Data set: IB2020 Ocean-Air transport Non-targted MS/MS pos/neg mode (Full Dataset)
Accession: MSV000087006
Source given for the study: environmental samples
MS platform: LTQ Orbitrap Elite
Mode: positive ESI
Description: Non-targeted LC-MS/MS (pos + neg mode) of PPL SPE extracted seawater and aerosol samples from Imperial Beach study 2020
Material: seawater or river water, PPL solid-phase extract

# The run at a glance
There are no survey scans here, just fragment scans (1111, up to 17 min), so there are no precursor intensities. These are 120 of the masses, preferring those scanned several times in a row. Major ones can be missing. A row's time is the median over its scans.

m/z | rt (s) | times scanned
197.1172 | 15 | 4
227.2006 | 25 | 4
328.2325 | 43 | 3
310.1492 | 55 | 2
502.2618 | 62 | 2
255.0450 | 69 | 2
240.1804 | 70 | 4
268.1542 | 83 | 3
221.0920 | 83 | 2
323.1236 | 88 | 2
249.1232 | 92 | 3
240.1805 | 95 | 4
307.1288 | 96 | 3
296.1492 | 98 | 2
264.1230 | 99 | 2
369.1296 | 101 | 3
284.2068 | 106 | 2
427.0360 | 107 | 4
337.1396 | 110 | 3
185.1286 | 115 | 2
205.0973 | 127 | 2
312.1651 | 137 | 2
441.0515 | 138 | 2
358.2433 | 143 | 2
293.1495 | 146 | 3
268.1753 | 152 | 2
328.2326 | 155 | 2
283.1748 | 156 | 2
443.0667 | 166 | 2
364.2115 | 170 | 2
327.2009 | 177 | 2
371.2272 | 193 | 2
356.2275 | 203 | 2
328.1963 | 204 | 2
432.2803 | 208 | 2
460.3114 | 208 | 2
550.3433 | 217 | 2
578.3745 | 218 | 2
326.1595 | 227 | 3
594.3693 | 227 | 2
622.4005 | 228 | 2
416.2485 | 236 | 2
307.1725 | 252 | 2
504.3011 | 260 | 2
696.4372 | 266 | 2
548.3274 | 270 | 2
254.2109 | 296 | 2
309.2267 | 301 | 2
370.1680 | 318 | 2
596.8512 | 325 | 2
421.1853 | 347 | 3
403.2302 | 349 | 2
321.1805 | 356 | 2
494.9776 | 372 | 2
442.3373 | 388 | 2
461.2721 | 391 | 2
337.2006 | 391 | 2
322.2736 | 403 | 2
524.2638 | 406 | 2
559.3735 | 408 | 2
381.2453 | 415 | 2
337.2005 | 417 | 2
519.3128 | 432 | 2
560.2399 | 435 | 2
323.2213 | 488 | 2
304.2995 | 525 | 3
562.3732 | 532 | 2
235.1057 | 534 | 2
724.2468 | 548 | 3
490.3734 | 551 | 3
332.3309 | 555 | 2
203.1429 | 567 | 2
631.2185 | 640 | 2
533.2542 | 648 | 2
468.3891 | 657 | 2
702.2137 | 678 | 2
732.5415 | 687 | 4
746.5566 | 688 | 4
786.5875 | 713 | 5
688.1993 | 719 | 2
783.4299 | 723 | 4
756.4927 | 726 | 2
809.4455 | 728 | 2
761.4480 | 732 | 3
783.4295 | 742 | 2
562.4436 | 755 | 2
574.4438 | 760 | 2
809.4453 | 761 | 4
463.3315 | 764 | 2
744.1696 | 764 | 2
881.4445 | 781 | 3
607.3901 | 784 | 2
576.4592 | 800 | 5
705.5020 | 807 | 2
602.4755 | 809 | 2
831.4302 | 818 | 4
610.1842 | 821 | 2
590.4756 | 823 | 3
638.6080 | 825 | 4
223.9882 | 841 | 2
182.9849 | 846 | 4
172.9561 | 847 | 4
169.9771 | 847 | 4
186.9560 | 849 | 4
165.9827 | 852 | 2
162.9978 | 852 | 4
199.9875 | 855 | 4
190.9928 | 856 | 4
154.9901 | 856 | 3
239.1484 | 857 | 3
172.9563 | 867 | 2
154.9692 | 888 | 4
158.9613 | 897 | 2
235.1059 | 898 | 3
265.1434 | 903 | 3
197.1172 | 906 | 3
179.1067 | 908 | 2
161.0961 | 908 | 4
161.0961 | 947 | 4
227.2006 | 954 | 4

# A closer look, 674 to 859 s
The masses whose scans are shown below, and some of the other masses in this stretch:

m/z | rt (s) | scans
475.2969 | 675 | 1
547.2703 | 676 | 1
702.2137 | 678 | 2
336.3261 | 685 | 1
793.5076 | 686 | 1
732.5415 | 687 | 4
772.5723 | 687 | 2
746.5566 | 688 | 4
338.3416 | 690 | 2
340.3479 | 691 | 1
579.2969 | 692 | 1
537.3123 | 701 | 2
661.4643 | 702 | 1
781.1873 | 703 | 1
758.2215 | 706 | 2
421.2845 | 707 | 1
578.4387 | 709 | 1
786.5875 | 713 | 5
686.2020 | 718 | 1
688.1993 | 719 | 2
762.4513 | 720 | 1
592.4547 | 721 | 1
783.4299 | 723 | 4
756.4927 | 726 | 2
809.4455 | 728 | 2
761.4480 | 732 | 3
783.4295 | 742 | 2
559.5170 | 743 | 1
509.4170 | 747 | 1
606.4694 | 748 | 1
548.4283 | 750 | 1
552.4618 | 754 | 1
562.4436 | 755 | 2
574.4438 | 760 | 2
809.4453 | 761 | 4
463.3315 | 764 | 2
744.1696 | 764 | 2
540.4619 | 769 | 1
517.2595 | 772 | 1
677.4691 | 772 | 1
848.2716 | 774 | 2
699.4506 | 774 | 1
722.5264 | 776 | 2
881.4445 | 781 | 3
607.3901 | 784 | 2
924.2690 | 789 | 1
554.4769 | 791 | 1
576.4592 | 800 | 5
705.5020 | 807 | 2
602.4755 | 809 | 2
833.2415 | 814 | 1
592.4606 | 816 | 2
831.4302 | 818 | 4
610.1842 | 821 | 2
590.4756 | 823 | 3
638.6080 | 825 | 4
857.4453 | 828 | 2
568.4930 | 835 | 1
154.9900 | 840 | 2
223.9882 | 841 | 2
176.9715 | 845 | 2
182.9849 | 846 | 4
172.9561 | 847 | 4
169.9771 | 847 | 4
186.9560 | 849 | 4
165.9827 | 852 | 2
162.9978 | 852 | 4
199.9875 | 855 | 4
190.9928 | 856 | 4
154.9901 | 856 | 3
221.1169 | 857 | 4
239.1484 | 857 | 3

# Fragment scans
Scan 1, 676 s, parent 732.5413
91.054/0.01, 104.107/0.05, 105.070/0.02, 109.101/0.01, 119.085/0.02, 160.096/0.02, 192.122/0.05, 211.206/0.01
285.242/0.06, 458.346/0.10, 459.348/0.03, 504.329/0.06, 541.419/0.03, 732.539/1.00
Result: Likely formula C43H73NO8 ([M+H]+, ion C43H74NO8+).
Peaks: 91.054 C7H7+ | 104.107 C5H14NO+ | 105.070 C8H9+ | 109.101 C8H13+ | 119.085 C9H11+ | 160.096 C7H14NO3+ | 192.122 C8H18NO4+ | 285.242 C17H33O3+ | 458.346 C25H48NO6+ | 504.329 C29H46NO6+ | 732.539 precursor

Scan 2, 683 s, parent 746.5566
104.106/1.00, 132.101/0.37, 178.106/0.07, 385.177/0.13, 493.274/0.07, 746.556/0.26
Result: Likely formula C44H75NO8 ([M+H]+, ion C44H76NO8+). Class: Glycerolipids.
Peaks: 104.106 C5H14NO+ | 132.101 C6H14NO2+ | 178.106 C7H16NO4+ | 746.556 precursor

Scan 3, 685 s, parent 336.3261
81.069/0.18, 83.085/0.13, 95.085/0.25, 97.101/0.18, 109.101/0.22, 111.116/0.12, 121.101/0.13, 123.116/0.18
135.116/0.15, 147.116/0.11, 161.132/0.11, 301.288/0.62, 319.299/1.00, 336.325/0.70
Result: Ion formula C22H42NO+; adduct and structure open.
Peaks: 81.069 C6H9+ | 83.085 C6H11+ | 95.085 C7H11+ | 97.101 C7H13+ | 109.101 C8H13+ | 111.116 C8H15+ | 121.101 C9H13+ | 123.116 C9H15+ | 135.116 C10H15+ | 147.116 C11H15+ | 161.132 C12H17+ | 301.288 C22H37+ (H2O + NH3 lost) | 319.299 C22H39O+ (NH3 lost) | 336.325 precursor

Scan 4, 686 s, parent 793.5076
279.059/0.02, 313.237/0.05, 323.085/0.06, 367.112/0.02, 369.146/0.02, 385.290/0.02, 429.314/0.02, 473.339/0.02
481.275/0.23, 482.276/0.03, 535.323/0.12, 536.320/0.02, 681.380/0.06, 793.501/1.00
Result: Likely formula C42H74O12 ([M+Na]+, ion C42H74NaO12+). This scan alone may not settle the call.
Peaks: 313.237 C18H33O4+ | 369.146 C25H21O3+ | 385.290 C20H42NaO5+ | 429.314 C31H41O+ | 481.275 C24H42NaO8+ | 535.323 C28H48NaO8+ | 681.380 C34H58NaO12+ | 793.501 precursor

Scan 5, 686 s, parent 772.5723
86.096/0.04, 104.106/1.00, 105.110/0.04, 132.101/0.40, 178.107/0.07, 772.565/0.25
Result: Lipid DGCC 36:6 (C46H77NO8, [M+H]+), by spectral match. Compound class: DGCC betaine lipid.
Peaks: 104.106 C5H14NO+ | 132.101 C6H14NO2+ | 178.107 C7H16NO4+ | 772.565 precursor

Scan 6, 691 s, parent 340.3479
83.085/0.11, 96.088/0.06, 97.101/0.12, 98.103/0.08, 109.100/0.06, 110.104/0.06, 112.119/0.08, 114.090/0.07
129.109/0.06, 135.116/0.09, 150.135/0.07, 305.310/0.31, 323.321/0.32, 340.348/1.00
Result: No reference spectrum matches. Formula: undetermined. Losses from the precursor: NH3 to 323.321, H2O + NH3 to 305.310. By mass alone: 109.100 C8H13+, 97.101 C7H13+, 83.085 C6H11+.

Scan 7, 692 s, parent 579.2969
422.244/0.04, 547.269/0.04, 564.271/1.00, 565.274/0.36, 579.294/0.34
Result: Likely formula C35H38N4O4 ([M+H]+, ion C35H39N4O4+).
Peaks: 547.269 C34H35N4O3+ (CH4O lost) | 564.271 C34H36N4O4+• | 579.294 precursor
Possible structures for C35H38N4O4 [M+H]+ (probability): CCC1=C(C)C2=NC1=CC1=C(C)C3=C(O)CC(=C4NC(=C(C)C5=NC(=C2)C(C(C)=O)=C5C)C(C)C4CCC(=O)OC)C3=N1: 0.14 | CCC(O)=C1C2=NC(=C1C)C=C1NC(=C3CC(=O)C4=C(C)C(=CC5=NC(=C2)C(C)=C5CC)N=C34)C(CCC(=O)OC)C1C: 0.09 | none of these: 0.77

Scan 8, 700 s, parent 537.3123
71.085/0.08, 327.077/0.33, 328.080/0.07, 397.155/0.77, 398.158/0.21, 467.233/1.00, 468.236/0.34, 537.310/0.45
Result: Tentatively tris[4-(2-methylbutan-2-yl)phenyl] phosphate, CCC(C)(C)c1ccc(OP(=O)(Oc2ccc(C(C)(C)CC)cc2)Oc2ccc(C(C)(C)CC)cc2)cc1 or a related isomer (C33H45O4P, [M+H]+).
Peaks: 71.085 C5H11+ | 327.077 C18H16O4P+ | 397.155 C23H26O4P+ | 467.233 C28H36O4P+ (C5H10 lost) | 537.310 precursor
Possible structures for C33H45O4P [M+H]+ (probability): tris[4-(2-methylbutan-2-yl)phenyl] phosphate, CCC(C)(C)c1ccc(OP(=O)(Oc2ccc(C(C)(C)CC)cc2)Oc2ccc(C(C)(C)CC)cc2)cc1: 0.42 | tris[2-(2-methylbutan-2-yl)phenyl] phosphate, CCC(C)(C)c1ccccc1OP(=O)(Oc1ccccc1C(C)(C)CC)Oc1ccccc1C(C)(C)CC: 0.10 | none of these: 0.48

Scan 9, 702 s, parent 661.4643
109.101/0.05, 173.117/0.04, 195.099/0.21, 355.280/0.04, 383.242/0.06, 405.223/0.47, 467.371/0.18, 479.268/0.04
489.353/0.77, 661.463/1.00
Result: Best ion formula, uncertain: C37H66NaO8+.
Peaks: 109.101 C8H13+ | 173.117 C9H17O3+ | 195.099 C9H16NaO3+ | 355.280 C19H40NaO4+ | 383.242 C21H35O6+ | 405.223 C21H34NaO6+ | 467.371 C28H51O5+ | 489.353 C28H50NaO5+ | 661.463 precursor

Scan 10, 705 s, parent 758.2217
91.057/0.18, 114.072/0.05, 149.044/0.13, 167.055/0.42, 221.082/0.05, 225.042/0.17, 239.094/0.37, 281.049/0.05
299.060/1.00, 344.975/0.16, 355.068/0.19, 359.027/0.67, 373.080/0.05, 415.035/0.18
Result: Reads as siloxane background ion.

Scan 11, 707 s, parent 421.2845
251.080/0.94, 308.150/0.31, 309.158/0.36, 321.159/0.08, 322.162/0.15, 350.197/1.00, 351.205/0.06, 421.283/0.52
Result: Likely formula C27H36N2O2 ([M+H]+, ion C27H37N2O2+). Class: Anthracenes.
Peaks: 251.080 C15H11N2O2+ | 308.150 C19H20N2O2+• | 309.158 C19H21N2O2+ | 321.159 C20H21N2O2+ | 350.197 C22H26N2O2+• | 351.205 C22H27N2O2+ (C5H10 lost) | 421.283 precursor
Possible structures for C27H36N2O2 [M+H]+ (probability): CCCCCCCCNc1ccc(NCCCCC)c2c1C(=O)c1ccccc1C2=O (in silico): 0.14 | 1-(2-ethylhexylamino)-4-(pentylamino)anthracene-9,10-dione, CCCCCNc1ccc(NCC(CC)CCCC)c2c1C(=O)c1ccccc1C2=O: 0.06 | CCCCC(CC)CNc1ccc(NCCC(C)C)c2c1C(=O)c1ccccc1C2=O: 0.04 | none of these: 0.76

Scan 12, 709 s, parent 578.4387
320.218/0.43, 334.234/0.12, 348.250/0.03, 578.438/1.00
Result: Best ion formula, uncertain: C32H61NNaO6+.
Peaks: 320.218 C17H31NNaO3+ | 334.234 C18H33NNaO3+ | 348.250 C19H35NNaO3+ | 578.438 precursor

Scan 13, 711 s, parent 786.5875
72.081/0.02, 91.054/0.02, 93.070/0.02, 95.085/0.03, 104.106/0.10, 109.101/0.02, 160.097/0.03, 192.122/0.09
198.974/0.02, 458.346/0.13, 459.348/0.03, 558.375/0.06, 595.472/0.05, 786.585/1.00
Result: Best ion formula, uncertain: C47H80NO8+.
Peaks: 72.081 C4H10N+ | 91.054 C7H7+ | 93.070 C7H9+ | 95.085 C7H11+ | 104.106 C5H14NO+ | 109.101 C8H13+ | 160.097 C7H14NO3+ | 192.122 C8H18NO4+ | 458.346 C25H48NO6+ | 786.585 precursor

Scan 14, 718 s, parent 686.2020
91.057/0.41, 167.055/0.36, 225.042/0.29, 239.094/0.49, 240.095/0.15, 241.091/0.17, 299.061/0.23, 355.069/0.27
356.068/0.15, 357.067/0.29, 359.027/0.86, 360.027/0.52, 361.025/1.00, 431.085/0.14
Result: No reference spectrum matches. Formula: undetermined.

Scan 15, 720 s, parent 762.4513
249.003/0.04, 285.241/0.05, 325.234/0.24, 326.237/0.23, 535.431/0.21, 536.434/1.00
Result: Best ion formula, uncertain: C37H70NaO12S+. The selected precursor is its M+1 isotope peak.

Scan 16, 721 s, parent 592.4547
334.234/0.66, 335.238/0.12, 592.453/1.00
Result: Likely formula C33H63NO6 ([M+Na]+, ion C33H63NNaO6+). Class: Carboxylic acids and derivatives.
Peaks: 334.234 C18H33NNaO3+ | 592.453 precursor
Possible structures for C33H63NO6 [M+Na]+ (probability): CC(C)CCCCCCCCCCC(CC(=O)NCC(=O)O)OC(=O)CC(O)CCCCCCCCCC(C)C (in silico): 0.12 | COC(=O)CNC(=O)CC(CCCCCCCCCC(C)C)OC(=O)CC(O)CCCCCCCCCC(C)C (in silico): 0.05 | none of these: 0.83

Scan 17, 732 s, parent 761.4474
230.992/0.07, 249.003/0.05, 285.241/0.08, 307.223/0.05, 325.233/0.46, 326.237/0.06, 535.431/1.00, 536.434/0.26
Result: A weak lead: SQDG 28:0, C37H70O12S, [M+Na]+.
Peaks: 230.992 C6H8NaO6S+ | 285.241 C17H33O3+ | 307.223 C17H32NaO3+ | 325.233 C17H34NaO4+ | 535.431 C31H60NaO5+

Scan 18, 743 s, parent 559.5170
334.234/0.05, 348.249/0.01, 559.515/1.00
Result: Ion formula C34H68N2NaO2+; adduct and structure open. Another ion of the same compound would help confirm this.

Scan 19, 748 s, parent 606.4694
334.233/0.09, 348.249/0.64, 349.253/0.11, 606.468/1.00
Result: Best ion formula, uncertain: C34H65NNaO6+.
Peaks: 334.233 C18H33NNaO3+ | 348.249 C19H35NNaO3+ | 606.468 precursor

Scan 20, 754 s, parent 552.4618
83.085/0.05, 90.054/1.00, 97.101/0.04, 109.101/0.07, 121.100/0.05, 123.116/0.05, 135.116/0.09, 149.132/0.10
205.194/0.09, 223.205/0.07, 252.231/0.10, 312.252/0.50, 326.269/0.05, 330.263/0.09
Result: Ion formula C33H62NO5+; adduct and structure open. Class: Carboxylic acids and derivatives.
Peaks: 83.085 C6H11+ | 90.054 C3H8NO2+ | 97.101 C7H13+ | 109.101 C8H13+ | 121.100 C9H13+ | 123.116 C9H15+ | 135.116 C10H15+ | 149.132 C11H17+ | 205.194 C15H25+ | 223.205 C15H27O+ | 252.231 C16H30NO+ | 312.252 C18H34NO3+ | 330.263 C18H36NO4+

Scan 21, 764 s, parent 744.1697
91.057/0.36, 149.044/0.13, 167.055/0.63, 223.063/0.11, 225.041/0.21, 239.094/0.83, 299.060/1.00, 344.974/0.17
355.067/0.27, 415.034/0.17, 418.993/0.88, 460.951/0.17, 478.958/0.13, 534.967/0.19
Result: Reads as siloxane background ion.

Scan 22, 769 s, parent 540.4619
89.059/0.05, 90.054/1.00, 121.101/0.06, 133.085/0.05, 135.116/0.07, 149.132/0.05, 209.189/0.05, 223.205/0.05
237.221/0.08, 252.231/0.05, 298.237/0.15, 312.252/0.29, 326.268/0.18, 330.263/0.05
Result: Ion formula C32H62NO5+; adduct and structure open. Class: Carboxylic acids and derivatives.
Peaks: 90.054 C3H8NO2+ | 121.101 C9H13+ | 135.116 C10H15+ | 149.132 C11H17+ | 209.189 C14H25O+ | 223.205 C15H27O+ | 237.221 C16H29O+ | 252.231 C16H30NO+ | 298.237 C17H32NO3+ | 312.252 C18H34NO3+ | 326.268 C19H36NO3+ | 330.263 C18H36NO4+

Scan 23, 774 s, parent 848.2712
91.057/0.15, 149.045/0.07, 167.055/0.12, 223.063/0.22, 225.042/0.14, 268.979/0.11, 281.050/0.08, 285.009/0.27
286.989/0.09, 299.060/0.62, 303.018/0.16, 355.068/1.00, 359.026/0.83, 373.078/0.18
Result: Reads as siloxane background ion.

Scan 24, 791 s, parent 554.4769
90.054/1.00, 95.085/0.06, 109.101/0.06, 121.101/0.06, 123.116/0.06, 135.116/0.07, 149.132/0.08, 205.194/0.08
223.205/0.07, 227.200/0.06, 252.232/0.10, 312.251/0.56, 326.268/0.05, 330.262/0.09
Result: Likely formula C33H63NO5 ([M+H]+, ion C33H64NO5+). Class: Carboxylic acids and derivatives.
Peaks: 90.054 C3H8NO2+ | 95.085 C7H11+ | 109.101 C8H13+ | 121.101 C9H13+ | 123.116 C9H15+ | 135.116 C10H15+ | 149.132 C11H17+ | 205.194 C15H25+ | 223.205 C15H27O+ | 227.200 C14H27O2+ | 252.232 C16H30NO+ | 312.251 C18H34NO3+ | 326.268 C19H36NO3+ | 330.262 C18H36NO4+
Possible structures for C33H63NO5 [M+H]+ (probability): COC(=O)CNC(=O)CC(CCCCCCCCCC(C)C)OC(=O)CCCCCCCCCCCC(C)C (in silico): 0.21 | none of these: 0.79

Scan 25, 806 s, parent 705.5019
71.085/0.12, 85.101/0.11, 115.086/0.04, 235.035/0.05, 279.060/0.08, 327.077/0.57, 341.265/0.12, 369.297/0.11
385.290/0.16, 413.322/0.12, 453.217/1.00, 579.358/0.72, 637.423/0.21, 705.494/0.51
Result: Best ion formula, uncertain: C45H70O4P+. This scan alone may not settle the call.
Peaks: 71.085 C5H11+ | 85.101 C6H13+ | 327.077 C18H16O4P+ | 453.217 C27H34O4P+ | 579.358 C36H52O4P+ | 705.494 precursor
Possible structures for C45H69O4P [M+H]+ (probability): tris(4-nonylphenyl) phosphate, CCCCCCCCCc1ccc(OP(=O)(Oc2ccc(CCCCCCCCC)cc2)Oc2ccc(CCCCCCCCC)cc2)cc1: 0.05 | tris(2-nonylphenyl) phosphate, CCCCCCCCCc1ccccc1OP(=O)(Oc1ccccc1CCCCCCCCC)Oc1ccccc1CCCCCCCCC: 0.05 | none of these: 0.90

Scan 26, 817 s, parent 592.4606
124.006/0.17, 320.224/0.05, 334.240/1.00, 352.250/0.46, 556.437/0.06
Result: Likely formula C32H65NO6S ([M+H]+, ion C32H66NO6S+). Class: Fatty Acyls.
Peaks: 124.006 C2H6NO3S+ | 320.224 C16H34NO3S+ | 334.240 C17H36NO3S+ | 352.250 C17H38NO4S+ | 556.437 C32H62NO4S+ (2 H2O lost)
Possible structures for C32H65NO6S [M+H]+ (probability): CC(C)CCCCCCCCCCCC(O)C(CS(=O)(=O)O)NC(=O)C(O)CCCCCCCCCCC(C)C: 0.23 | CCCCCCCCCCCCCCC(O)C(CS(=O)(=O)O)NC(=O)C(O)CCCCCCCCCCCCC: 0.03 | none of these: 0.74

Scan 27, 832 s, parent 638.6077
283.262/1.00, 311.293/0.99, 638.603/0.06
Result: Ion formula C40H80NO4+; adduct and structure open.
Peaks: 283.262 C18H35O2+ | 311.293 C20H39O2+ | 638.603 precursor

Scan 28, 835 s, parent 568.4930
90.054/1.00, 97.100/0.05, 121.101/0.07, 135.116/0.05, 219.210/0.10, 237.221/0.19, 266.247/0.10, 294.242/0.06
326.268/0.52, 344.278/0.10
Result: Ion formula C34H66NO5+; adduct and structure open. Class: Carboxylic acids and derivatives.
Peaks: 90.054 C3H8NO2+ | 97.100 C7H13+ | 121.101 C9H13+ | 135.116 C10H15+ | 219.210 C16H27+ | 237.221 C16H29O+ | 266.247 C17H32NO+ | 294.242 C18H32NO2+ | 326.268 C19H36NO3+ | 344.278 C19H38NO4+

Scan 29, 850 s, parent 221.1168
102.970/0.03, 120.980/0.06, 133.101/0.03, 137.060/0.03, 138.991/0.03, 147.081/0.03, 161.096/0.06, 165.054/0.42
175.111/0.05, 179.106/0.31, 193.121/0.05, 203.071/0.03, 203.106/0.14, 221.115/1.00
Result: Likely formula C13H16O3 ([M+H]+, ion C13H17O3+).
Peaks: 133.101 C10H13+ (C3H4O3 lost) | 147.081 C10H11O+ (C3H6O2 lost) | 161.096 C11H13O+ (C2H4O2 lost) | 165.054 C9H9O3+ (C4H8 lost) | 175.111 C12H15O+ (CH2O2 lost) | 179.106 C11H15O2+ (C2H2O lost) | 193.121 C12H17O2+ (CO lost) | 203.106 C13H15O2+ (H2O lost) | 221.115 precursor

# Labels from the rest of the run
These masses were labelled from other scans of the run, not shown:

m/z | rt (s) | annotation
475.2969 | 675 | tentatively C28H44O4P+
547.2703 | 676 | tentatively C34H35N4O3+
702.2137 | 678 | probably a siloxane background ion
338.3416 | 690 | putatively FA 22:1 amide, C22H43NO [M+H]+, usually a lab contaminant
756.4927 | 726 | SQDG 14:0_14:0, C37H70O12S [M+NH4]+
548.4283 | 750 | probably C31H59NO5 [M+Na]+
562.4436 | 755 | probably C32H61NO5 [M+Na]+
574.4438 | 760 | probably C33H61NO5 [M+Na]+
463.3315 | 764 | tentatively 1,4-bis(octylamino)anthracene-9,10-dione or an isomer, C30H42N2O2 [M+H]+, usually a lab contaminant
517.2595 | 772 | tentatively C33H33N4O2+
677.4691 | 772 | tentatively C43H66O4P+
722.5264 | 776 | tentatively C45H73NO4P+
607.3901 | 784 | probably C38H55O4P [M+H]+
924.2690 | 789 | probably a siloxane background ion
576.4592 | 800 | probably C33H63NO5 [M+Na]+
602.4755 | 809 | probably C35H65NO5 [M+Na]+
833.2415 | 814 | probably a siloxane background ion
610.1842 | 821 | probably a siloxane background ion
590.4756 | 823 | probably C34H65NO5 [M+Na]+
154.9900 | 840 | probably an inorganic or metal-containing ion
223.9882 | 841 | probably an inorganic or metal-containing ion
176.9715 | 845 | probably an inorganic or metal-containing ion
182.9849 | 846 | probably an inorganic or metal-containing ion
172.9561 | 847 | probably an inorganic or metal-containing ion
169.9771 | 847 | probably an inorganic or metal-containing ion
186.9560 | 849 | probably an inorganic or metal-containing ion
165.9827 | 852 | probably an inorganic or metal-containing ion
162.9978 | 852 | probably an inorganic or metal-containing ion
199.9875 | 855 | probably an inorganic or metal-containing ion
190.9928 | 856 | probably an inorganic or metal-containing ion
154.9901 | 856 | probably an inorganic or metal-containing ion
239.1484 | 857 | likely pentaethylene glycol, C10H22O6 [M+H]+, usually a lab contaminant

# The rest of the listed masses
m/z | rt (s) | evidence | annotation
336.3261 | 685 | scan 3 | C22H42NO+
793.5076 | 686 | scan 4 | probably C42H74O12 [M+Na]+
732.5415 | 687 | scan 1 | probably C43H73NO8 [M+H]+
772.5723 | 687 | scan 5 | putatively DGCC 36:6, C46H77NO8 [M+H]+
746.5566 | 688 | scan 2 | probably C44H75NO8 [M+H]+
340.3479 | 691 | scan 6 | unassigned
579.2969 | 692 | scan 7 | probably C35H38N4O4 [M+H]+
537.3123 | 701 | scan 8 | tentatively tris[4-(2-methylbutan-2-yl)phenyl] phosphate or an isomer, C33H45O4P [M+H]+, usually a lab contaminant
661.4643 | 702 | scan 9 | tentatively C37H66NaO8+
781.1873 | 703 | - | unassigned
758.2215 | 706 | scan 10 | probably a siloxane background ion
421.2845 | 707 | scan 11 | probably C27H36N2O2 [M+H]+
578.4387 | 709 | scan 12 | tentatively C32H61NNaO6+
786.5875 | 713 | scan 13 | tentatively C47H80NO8+
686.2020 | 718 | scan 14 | unassigned
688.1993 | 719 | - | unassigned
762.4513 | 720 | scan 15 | perhaps an isotope peak of C37H70NaO12S+
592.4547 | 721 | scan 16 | probably C33H63NO6 [M+Na]+
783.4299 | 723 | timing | probably [M+2Na-H]+ of the molecule that gives 756.4927 (SQDG 14:0_14:0)
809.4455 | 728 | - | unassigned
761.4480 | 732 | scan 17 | tentatively SQDG 28:0, C37H70O12S [M+Na]+
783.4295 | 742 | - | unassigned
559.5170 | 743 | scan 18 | probably C34H68N2NaO2+
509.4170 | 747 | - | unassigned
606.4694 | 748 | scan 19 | tentatively C34H65NNaO6+
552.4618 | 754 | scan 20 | C33H62NO5+
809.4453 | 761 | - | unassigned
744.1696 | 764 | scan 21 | probably a siloxane background ion
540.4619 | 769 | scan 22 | C32H62NO5+
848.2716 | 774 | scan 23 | probably a siloxane background ion
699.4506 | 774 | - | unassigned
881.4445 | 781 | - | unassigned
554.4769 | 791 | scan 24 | probably C33H63NO5 [M+H]+
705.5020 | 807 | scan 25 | tentatively C45H70O4P+
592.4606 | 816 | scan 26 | probably C32H65NO6S [M+H]+
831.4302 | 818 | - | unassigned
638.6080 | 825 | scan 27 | C40H80NO4+
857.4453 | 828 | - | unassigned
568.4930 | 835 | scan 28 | C34H66NO5+
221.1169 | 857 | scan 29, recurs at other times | probably C13H16O3 [M+H]+ (perhaps background, or a peak's tail)

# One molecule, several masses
- At 726 s, 2 masses probably come from one molecule, SQDG 14:0_14:0 (C37H70O12S): 756.4927 [M+NH4]+ and 783.4299 [M+2Na-H]+.